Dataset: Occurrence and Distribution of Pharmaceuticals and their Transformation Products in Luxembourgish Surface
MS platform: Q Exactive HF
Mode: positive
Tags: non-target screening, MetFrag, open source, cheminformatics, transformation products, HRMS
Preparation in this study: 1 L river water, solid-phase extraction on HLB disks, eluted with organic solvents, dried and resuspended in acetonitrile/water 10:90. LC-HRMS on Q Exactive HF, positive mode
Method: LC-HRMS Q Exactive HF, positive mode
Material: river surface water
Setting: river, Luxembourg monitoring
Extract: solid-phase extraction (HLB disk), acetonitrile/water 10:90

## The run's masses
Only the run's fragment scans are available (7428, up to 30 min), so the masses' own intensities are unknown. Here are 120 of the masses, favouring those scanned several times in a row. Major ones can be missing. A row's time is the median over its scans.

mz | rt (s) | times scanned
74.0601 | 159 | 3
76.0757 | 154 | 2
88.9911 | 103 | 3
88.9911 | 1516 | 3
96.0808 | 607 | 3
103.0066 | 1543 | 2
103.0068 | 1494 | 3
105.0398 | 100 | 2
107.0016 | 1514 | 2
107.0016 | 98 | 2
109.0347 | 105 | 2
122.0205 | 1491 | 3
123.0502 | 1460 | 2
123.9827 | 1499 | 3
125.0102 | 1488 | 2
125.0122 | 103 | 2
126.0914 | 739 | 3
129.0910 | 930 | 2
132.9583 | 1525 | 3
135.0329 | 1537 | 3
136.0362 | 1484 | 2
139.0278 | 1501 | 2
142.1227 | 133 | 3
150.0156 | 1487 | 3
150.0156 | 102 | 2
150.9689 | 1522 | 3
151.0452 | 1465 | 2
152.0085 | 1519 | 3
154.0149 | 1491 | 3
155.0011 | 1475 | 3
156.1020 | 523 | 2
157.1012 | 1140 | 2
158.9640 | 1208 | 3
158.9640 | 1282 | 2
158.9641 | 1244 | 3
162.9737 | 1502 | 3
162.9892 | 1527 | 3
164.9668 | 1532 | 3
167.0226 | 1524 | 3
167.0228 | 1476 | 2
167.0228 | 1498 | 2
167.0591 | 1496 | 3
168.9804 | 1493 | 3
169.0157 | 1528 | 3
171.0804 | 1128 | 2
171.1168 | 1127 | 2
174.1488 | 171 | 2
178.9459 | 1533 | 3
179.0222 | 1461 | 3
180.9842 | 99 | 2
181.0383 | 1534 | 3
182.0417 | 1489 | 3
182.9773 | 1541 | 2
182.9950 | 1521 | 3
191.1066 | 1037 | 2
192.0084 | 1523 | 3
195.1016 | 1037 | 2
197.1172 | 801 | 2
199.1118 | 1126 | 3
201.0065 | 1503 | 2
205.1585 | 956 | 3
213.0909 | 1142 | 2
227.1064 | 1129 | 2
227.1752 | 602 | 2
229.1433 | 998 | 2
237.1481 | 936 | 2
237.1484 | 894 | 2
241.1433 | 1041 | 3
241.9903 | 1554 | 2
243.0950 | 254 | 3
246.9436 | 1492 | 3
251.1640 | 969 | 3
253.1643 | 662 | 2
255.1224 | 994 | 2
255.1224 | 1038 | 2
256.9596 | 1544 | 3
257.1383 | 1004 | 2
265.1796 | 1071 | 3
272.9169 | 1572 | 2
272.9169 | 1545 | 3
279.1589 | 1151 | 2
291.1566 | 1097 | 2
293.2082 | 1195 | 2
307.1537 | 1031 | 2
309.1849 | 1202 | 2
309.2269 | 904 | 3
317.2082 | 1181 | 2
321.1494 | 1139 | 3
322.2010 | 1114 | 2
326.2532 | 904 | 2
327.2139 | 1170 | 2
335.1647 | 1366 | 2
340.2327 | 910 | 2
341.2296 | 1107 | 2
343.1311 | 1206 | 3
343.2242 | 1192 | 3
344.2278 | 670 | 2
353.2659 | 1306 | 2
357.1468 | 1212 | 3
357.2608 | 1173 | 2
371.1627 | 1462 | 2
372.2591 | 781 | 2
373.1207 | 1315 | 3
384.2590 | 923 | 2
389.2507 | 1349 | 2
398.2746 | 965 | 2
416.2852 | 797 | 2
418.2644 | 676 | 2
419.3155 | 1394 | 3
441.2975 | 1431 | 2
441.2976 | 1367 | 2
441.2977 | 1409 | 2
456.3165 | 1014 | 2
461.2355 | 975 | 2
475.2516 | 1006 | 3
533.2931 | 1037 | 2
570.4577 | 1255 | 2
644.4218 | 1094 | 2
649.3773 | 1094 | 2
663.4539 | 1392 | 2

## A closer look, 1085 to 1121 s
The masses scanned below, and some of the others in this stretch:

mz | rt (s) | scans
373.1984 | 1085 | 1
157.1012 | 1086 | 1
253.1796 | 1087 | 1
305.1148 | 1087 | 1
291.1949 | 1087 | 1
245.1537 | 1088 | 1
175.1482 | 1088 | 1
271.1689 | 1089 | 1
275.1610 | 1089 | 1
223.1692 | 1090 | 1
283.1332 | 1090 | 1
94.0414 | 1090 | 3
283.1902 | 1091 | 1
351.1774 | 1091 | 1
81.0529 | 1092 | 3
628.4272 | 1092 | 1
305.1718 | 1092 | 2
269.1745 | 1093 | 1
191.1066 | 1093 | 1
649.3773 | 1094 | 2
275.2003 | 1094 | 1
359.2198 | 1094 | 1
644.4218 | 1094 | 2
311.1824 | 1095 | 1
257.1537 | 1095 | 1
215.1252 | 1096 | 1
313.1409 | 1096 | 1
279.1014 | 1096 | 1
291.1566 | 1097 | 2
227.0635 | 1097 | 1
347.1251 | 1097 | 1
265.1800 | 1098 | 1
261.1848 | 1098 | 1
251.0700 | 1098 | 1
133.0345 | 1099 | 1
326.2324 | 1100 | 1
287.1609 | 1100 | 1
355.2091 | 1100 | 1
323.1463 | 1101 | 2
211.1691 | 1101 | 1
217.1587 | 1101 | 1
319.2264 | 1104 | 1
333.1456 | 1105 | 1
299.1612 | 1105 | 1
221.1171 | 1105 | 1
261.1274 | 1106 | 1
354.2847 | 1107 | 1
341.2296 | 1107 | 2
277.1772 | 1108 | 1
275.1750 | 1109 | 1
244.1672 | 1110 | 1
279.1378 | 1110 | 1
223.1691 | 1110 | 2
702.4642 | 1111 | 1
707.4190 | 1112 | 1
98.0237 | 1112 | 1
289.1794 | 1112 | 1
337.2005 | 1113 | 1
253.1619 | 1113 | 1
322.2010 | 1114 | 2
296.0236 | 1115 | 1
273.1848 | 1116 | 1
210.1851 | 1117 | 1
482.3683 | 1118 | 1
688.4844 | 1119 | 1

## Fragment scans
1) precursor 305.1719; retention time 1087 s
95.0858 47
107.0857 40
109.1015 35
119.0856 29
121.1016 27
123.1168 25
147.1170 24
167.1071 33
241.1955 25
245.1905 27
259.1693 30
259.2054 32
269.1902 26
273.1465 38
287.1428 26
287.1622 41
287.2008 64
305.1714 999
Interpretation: Tentative composition C16H26NaO4+. Confidence 0.59.
Peak assignments:
305.1714 = precursor
287.1622 = C16H24NaO3+
273.1465 = C15H22NaO3+
167.1071 = C10H15O2+
147.1170 = C11H15+
123.1168 = C9H15+
121.1016 = C9H13+
119.0856 = C9H11+
109.1015 = C8H13+
107.0857 = C8H11+
95.0858 = C7H11+

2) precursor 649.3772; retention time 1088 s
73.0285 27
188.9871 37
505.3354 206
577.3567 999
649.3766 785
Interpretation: Ion C30H58NaO13+, likely [M+Na]+ of C30H58O13; structure open. Confidence 0.84.
Peak assignments:
649.3766 = precursor
577.3567 = C27H54NaO11+
505.3354 = C24H50NaO9+
Chance of each structure for C30H58O13 [M+Na]+:
CCCCCCCCC(=O)OCCOCCOCCOCCOCCOCCOCCOCCOCCOCCC(=O)O (12%)
none of these (88%)

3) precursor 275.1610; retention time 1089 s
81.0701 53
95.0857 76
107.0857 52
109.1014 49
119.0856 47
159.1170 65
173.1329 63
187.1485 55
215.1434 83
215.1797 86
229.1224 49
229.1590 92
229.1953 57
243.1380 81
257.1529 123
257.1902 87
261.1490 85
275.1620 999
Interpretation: Tentative composition C15H24NaO3+. This ion alone may not settle the call. Confidence 0.89.
Peak assignments:
275.1620 = precursor
215.1434 = C15H19O+
187.1485 = C14H19+
173.1329 = C13H17+
159.1170 = C12H15+
119.0856 = C9H11+
109.1014 = C8H13+
107.0857 = C8H11+
95.0857 = C7H11+
81.0701 = C6H9+

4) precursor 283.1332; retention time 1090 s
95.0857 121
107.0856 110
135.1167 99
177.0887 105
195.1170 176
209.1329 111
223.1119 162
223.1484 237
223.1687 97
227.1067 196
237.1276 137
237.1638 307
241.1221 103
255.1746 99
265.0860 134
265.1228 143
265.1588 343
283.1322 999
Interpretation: Tentative composition C18H19O3+. This scan alone may not settle the call. Confidence 0.76.
Peak assignments:
283.1322 = precursor
265.1228 = C18H17O2+
241.1221 = C16H17O2+
237.1276 = C17H17O+
227.1067 = C15H15O2+
223.1119 = C16H15O+
209.1329 = C16H17+
195.1170 = C15H15+
135.1167 = C10H15+
107.0856 = C8H11+
95.0857 = C7H11+

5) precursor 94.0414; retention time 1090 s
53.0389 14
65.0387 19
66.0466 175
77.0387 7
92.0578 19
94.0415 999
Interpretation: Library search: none. No formula scored well. Losses from the precursor: CO to 66.0466. Fragments with one fitting formula: 65.0387 C5H5+, 53.0389 C4H5+.

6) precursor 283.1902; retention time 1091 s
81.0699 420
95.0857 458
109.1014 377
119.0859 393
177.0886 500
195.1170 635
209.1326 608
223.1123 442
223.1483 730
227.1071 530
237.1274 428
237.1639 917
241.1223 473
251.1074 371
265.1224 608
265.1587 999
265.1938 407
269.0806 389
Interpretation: The ion is C16H27O4+. This ion alone may not settle the call.

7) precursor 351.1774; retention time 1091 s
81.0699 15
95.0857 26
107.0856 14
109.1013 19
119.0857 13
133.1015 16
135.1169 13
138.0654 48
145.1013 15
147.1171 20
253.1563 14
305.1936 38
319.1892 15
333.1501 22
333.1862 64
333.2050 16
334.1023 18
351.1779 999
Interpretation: Tentative composition C17H28NaO6+. This ion alone may not settle the call. Confidence 0.52.
Peak assignments:
351.1779 = precursor
147.1171 = C11H15+
145.1013 = C11H13+
135.1169 = C10H15+
133.1015 = C10H13+
119.0857 = C9H11+
109.1013 = C8H13+
107.0856 = C8H11+
95.0857 = C7H11+
81.0699 = C6H9+

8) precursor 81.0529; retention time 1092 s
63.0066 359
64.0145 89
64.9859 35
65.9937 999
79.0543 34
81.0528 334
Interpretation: Tentative composition C5H6N+. The selected precursor is its M+1 isotope peak.

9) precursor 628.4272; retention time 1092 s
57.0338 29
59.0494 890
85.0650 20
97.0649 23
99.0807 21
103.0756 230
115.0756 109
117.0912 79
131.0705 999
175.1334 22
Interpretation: Ion C30H62NO12+, likely [M+NH4]+ of C30H58O12; structure open. Confidence 0.98.
Peak assignments:
131.0705 = C6H11O3+
117.0912 = C6H13O2+
115.0756 = C6H11O2+
103.0756 = C5H11O2+
59.0494 = C3H7O+

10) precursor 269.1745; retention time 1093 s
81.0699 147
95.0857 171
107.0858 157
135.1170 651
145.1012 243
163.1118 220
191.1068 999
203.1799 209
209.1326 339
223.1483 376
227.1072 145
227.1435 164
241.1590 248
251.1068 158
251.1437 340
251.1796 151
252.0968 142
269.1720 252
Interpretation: The ion is C15H25O4+. This scan alone may not settle the call. Confidence 0.94.
Peak assignments:
269.1720 = precursor
191.1068 = C12H15O2+
163.1118 = C11H15O+
145.1012 = C11H13+
135.1170 = C10H15+
107.0858 = C8H11+
95.0857 = C7H11+
81.0699 = C6H9+

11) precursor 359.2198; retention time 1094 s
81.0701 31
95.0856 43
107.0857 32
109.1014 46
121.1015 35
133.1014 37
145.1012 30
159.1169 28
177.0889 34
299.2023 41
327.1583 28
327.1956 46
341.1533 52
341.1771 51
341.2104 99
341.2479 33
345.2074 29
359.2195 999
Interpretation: Ion C20H32NaO4+, likely [M+Na]+ of C20H32O4; structure open. Confidence 0.97. Class: Prenol lipids.
Peak assignments:
359.2195 = precursor
341.2104 = C20H30NaO3+
177.0889 = C9H14NaO2+
159.1169 = C12H15+
145.1012 = C11H13+
133.1014 = C10H13+
121.1015 = C9H13+
109.1014 = C8H13+
107.0857 = C8H11+
95.0856 = C7H11+
81.0701 = C6H9+

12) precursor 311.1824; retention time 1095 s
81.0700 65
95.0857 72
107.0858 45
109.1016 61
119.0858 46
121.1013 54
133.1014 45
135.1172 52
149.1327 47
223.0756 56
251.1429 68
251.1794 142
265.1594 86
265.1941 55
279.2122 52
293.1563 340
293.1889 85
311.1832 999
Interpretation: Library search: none. No formula scored well. Fragments with one fitting formula: 149.1327 C11H17+, 135.1172 C10H15+, 133.1014 C10H13+, 121.1013 C9H13+, 119.0858 C9H11+, 109.1016 C8H13+, 107.0858 C8H11+, 95.0857 C7H11+, 81.0700 C6H9+.

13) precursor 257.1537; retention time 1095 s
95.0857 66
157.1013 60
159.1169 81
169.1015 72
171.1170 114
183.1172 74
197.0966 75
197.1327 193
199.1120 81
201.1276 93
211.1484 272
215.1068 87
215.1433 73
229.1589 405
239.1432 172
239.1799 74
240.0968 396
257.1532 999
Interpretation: The ion is C17H21O2+. Confidence 0.99.
Peak assignments:
257.1532 = precursor
239.1432 = C17H19O+
229.1589 = C16H21O+
215.1433 = C15H19O+
215.1068 = C14H15O2+
211.1484 = C16H19+
201.1276 = C14H17O+
199.1120 = C14H15O+
197.1327 = C15H17+
197.0966 = C14H13O+
183.1172 = C14H15+
171.1170 = C13H15+
169.1015 = C13H13+
159.1169 = C12H15+
157.1013 = C12H13+
95.0857 = C7H11+

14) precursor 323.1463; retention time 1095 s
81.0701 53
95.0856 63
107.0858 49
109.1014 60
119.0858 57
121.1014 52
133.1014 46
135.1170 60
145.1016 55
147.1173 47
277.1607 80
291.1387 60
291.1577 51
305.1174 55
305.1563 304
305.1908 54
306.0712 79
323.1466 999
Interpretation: Ion C15H24NaO6+, likely [M+Na]+ of C15H24O6; structure open.

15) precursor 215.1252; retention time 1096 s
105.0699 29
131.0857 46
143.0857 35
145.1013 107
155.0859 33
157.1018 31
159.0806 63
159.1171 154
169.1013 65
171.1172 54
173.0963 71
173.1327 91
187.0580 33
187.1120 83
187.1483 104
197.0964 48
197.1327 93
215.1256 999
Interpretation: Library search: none. No formula scored well.

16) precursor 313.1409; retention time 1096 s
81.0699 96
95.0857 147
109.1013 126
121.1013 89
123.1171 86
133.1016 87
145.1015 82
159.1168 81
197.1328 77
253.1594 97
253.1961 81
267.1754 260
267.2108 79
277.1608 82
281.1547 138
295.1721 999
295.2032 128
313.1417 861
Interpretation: The ion is C17H22NaO4+. This ion alone may not settle the call.

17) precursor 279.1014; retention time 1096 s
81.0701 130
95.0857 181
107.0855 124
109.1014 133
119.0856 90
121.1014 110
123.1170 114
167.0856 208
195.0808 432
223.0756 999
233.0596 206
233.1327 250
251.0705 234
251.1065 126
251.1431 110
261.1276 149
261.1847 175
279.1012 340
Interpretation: The ion is C18H15O3+. This scan alone may not settle the call. Confidence 0.96.
Peak assignments:
279.1012 = precursor
251.1065 = C17H15O2+
251.0705 = C16H11O3+
233.0596 = C16H9O2+
223.0756 = C15H11O2+
195.0808 = C14H11O+
167.0856 = C13H11+
81.0701 = C6H9+

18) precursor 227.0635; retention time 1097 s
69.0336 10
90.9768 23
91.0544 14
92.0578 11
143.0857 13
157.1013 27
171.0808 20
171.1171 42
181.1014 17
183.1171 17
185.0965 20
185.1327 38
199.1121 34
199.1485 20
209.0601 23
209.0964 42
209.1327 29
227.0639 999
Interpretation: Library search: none. No formula scored well. Fragments with one fitting formula: 69.0336 C4H5O+.

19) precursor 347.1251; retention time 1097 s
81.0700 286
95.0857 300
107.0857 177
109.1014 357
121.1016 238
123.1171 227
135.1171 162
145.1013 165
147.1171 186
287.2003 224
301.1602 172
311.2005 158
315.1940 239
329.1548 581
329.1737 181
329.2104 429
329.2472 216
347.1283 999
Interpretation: The ion is C20H20NaO4+. This ion alone may not settle the call.

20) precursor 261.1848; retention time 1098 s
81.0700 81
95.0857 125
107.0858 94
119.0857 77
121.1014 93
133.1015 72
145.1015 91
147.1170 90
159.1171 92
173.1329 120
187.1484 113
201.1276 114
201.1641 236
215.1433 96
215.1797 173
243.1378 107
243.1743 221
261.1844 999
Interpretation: The ion is C17H25O2+. Confidence 0.99.
Peak assignments:
261.1844 = precursor
243.1743 = C17H23O+
215.1797 = C16H23+
215.1433 = C15H19O+
201.1641 = C15H21+
201.1276 = C14H17O+
187.1484 = C14H19+
173.1329 = C13H17+
159.1171 = C12H15+
147.1170 = C11H15+
145.1015 = C11H13+
133.1015 = C10H13+
121.1014 = C9H13+
119.0857 = C9H11+
107.0858 = C8H11+
95.0857 = C7H11+
81.0700 = C6H9+

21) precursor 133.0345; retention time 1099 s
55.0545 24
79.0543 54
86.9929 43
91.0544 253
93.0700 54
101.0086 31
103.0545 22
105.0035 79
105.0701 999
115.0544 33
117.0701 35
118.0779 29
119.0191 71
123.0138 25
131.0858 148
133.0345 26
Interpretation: Probably not a sample metabolite as such: magnesium adduct ion, MgC3H9O4+. This scan alone may not settle the call. Confidence 0.81.

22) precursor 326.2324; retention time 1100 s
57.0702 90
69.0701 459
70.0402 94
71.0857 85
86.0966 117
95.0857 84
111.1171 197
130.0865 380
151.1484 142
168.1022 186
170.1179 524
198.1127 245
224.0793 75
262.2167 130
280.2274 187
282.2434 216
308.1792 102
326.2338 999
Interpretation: The ion is C18H32NO4+. Confidence 0.98.
Peak assignments:
326.2338 = precursor
282.2434 = C17H32NO2+
280.2274 = C17H30NO2+
262.2167 = C17H28NO+
198.1127 = C10H16NO3+
170.1179 = C9H16NO2+
168.1022 = C9H14NO2+
151.1484 = C11H19+
130.0865 = C6H12NO2+
111.1171 = C8H15+
95.0857 = C7H11+
86.0966 = C5H12N+
71.0857 = C5H11+
69.0701 = C5H9+
57.0702 = C4H9+

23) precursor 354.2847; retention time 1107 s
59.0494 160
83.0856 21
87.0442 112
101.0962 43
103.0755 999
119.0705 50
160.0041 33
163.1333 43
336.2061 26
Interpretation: Ion C17H40NO6+, likely [M+NH4]+ of C17H36O6; structure open. Confidence 0.94.
Peak assignments:
163.1333 = C8H19O3+
119.0705 = C5H11O3+
103.0755 = C5H11O2+
101.0962 = C6H13O+
87.0442 = C4H7O2+
59.0494 = C3H7O+
Chance of each structure for C17H36O6 [M+NH4]+:
CCCCOCCOCCOCOCCOCCOCCCC (42%)
none of these (58%)

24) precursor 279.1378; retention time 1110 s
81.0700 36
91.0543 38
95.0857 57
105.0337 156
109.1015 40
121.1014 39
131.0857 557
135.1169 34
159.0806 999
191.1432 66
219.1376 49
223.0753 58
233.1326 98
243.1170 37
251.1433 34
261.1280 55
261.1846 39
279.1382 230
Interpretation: The ion is C19H19O2+. Confidence 1.00.
Peak assignments:
279.1382 = precursor
261.1280 = C19H17O+
233.1326 = C18H17+
223.0753 = C15H11O2+
159.0806 = C11H11O+
131.0857 = C10H11+
105.0337 = C7H5O+
95.0857 = C7H11+

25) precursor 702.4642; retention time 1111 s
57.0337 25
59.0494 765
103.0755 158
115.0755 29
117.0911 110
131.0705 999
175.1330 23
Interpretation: Ion C33H68NO14+, likely [M+NH4]+ of C33H64O14; structure open. Confidence 0.91.
Peak assignments:
131.0705 = C6H11O3+
117.0911 = C6H13O2+
103.0755 = C5H11O2+
59.0494 = C3H7O+

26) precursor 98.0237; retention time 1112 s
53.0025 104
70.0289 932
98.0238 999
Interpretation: Ion C4H4NO2+, likely [M+H]+ of C4H3NO2; structure open. Confidence 0.99.
Peak assignments:
98.0238 = precursor
70.0289 = C3H4NO+
53.0025 = C3HO+
Chance of each structure for C4H3NO2 [M+H]+:
Maleimide, O=C1C=CC(=O)N1 (37%)
2-oxa-6-azabicyclo[2.2.0]hex-5-en-3-one, O=C1OC2N=CC12 (3%)
none of these (60%)

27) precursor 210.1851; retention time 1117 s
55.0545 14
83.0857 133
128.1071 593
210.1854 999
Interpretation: The ion is C13H24NO+. Confidence 1.00.
Peak assignments:
210.1854 = precursor
128.1071 = C7H14NO+
83.0857 = C6H11+
Chance of each structure for C13H23NO [M+H]+:
N,N-dicyclohexylformamide, O=CN(C1CCCCC1)C1CCCCC1 (22%)
N-cyclohexylcyclohexanecarboxamide, O=C(NC1CCCCC1)C1CCCCC1 (5%)
none of these (73%)

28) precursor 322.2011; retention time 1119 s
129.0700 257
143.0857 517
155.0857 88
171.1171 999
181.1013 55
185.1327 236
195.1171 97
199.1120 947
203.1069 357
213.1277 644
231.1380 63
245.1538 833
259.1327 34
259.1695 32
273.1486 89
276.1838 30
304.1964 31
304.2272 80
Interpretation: Ion C18H28NO4+, likely [M+NH4]+ of C18H24O4; structure open. Confidence 0.93.
Peak assignments:
273.1486 = C17H21O3+
245.1538 = C16H21O2+
231.1380 = C15H19O2+
213.1277 = C15H17O+
203.1069 = C13H15O2+
195.1171 = C15H15+
185.1327 = C14H17+
171.1171 = C13H15+
155.0857 = C12H11+
143.0857 = C11H11+
129.0700 = C10H9+

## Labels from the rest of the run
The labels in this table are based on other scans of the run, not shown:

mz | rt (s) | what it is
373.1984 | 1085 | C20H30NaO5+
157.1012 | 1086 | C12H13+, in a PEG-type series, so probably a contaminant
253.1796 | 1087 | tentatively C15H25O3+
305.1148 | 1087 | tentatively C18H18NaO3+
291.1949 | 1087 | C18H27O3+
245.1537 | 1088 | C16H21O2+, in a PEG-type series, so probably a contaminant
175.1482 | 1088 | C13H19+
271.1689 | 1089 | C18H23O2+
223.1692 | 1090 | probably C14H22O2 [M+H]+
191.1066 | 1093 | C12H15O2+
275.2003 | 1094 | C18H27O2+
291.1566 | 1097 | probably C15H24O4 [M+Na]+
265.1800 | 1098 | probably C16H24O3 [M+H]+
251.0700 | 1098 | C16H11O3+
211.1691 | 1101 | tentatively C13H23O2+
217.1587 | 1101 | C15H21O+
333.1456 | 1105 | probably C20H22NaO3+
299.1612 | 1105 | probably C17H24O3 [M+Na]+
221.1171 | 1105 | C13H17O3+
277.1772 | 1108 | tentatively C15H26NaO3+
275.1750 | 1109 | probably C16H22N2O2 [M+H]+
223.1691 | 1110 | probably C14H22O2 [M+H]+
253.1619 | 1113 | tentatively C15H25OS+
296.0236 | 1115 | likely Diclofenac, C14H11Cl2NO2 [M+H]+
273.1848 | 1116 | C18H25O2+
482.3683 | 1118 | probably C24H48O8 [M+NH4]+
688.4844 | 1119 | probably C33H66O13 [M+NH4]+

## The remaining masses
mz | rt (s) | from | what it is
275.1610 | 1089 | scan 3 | tentatively C15H24NaO3+
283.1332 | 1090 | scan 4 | tentatively C18H19O3+
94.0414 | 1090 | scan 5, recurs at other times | unknown (perhaps background, or a peak's tail)
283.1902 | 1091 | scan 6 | probably C16H27O4+
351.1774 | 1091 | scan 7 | tentatively C17H28NaO6+
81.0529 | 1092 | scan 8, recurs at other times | perhaps an isotope peak of C5H6N+ (perhaps background, or a peak's tail)
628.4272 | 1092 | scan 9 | probably C30H58O12 [M+NH4]+
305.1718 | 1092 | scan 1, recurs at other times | tentatively C16H26NaO4+ (perhaps background, or a peak's tail)
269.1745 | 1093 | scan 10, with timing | probably [M+H]+ of the molecule that gives 291.1566 (C15H24O4)
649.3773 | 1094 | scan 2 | probably C30H58O13 [M+Na]+
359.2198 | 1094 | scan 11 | probably C20H32O4 [M+Na]+
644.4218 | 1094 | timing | probably [M+NH4]+ of the molecule that gives 649.3773 (C30H58O13)
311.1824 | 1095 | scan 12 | unknown
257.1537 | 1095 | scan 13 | C17H21O2+
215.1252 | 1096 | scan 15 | unknown
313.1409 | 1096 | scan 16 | probably C17H22NaO4+
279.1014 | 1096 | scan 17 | probably C18H15O3+
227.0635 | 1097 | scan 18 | unknown
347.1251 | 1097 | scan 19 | probably C20H20NaO4+
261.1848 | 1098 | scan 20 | C17H25O2+
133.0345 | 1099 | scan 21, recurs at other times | probably a magnesium adduct ion (perhaps background, or a peak's tail)
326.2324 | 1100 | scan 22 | C18H32NO4+
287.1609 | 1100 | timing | probably [M+Na]+ of the molecule that gives 265.1800 (C16H24O3)
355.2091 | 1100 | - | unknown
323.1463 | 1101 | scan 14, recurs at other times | probably C15H24O6 [M+Na]+ (perhaps background, or a peak's tail)
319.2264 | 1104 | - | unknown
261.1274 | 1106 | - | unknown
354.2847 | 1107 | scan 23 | probably C17H36O6 [M+NH4]+
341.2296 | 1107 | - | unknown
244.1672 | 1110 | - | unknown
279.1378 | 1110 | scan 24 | C19H19O2+
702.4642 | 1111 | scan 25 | probably C33H64O14 [M+NH4]+
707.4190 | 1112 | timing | probably [M+Na]+ of the molecule that gives 702.4642 (C33H64O14)
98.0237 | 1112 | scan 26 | probably C4H3NO2 [M+H]+
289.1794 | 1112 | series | likely a PEG-type polymer or detergent, one of a series with steps of C2H4O
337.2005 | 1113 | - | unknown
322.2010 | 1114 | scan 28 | probably C18H24O4 [M+NH4]+
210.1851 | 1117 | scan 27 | C13H24NO+

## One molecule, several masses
- At 1094 s, 2 masses probably come from one molecule, C30H58O13: 649.3773 [M+Na]+ and 644.4218 [M+NH4]+.
- At 1097 s, 2 masses probably come from one molecule, C15H24O4: 291.1566 [M+Na]+ and 269.1745 [M+H]+.
- At 1098 s, 2 masses probably come from one molecule, C16H24O3: 265.1800 [M+H]+ and 287.1609 [M+Na]+.
- At 1111 s, 2 masses probably come from one molecule, C33H64O14: 702.4642 [M+NH4]+ and 707.4190 [M+Na]+.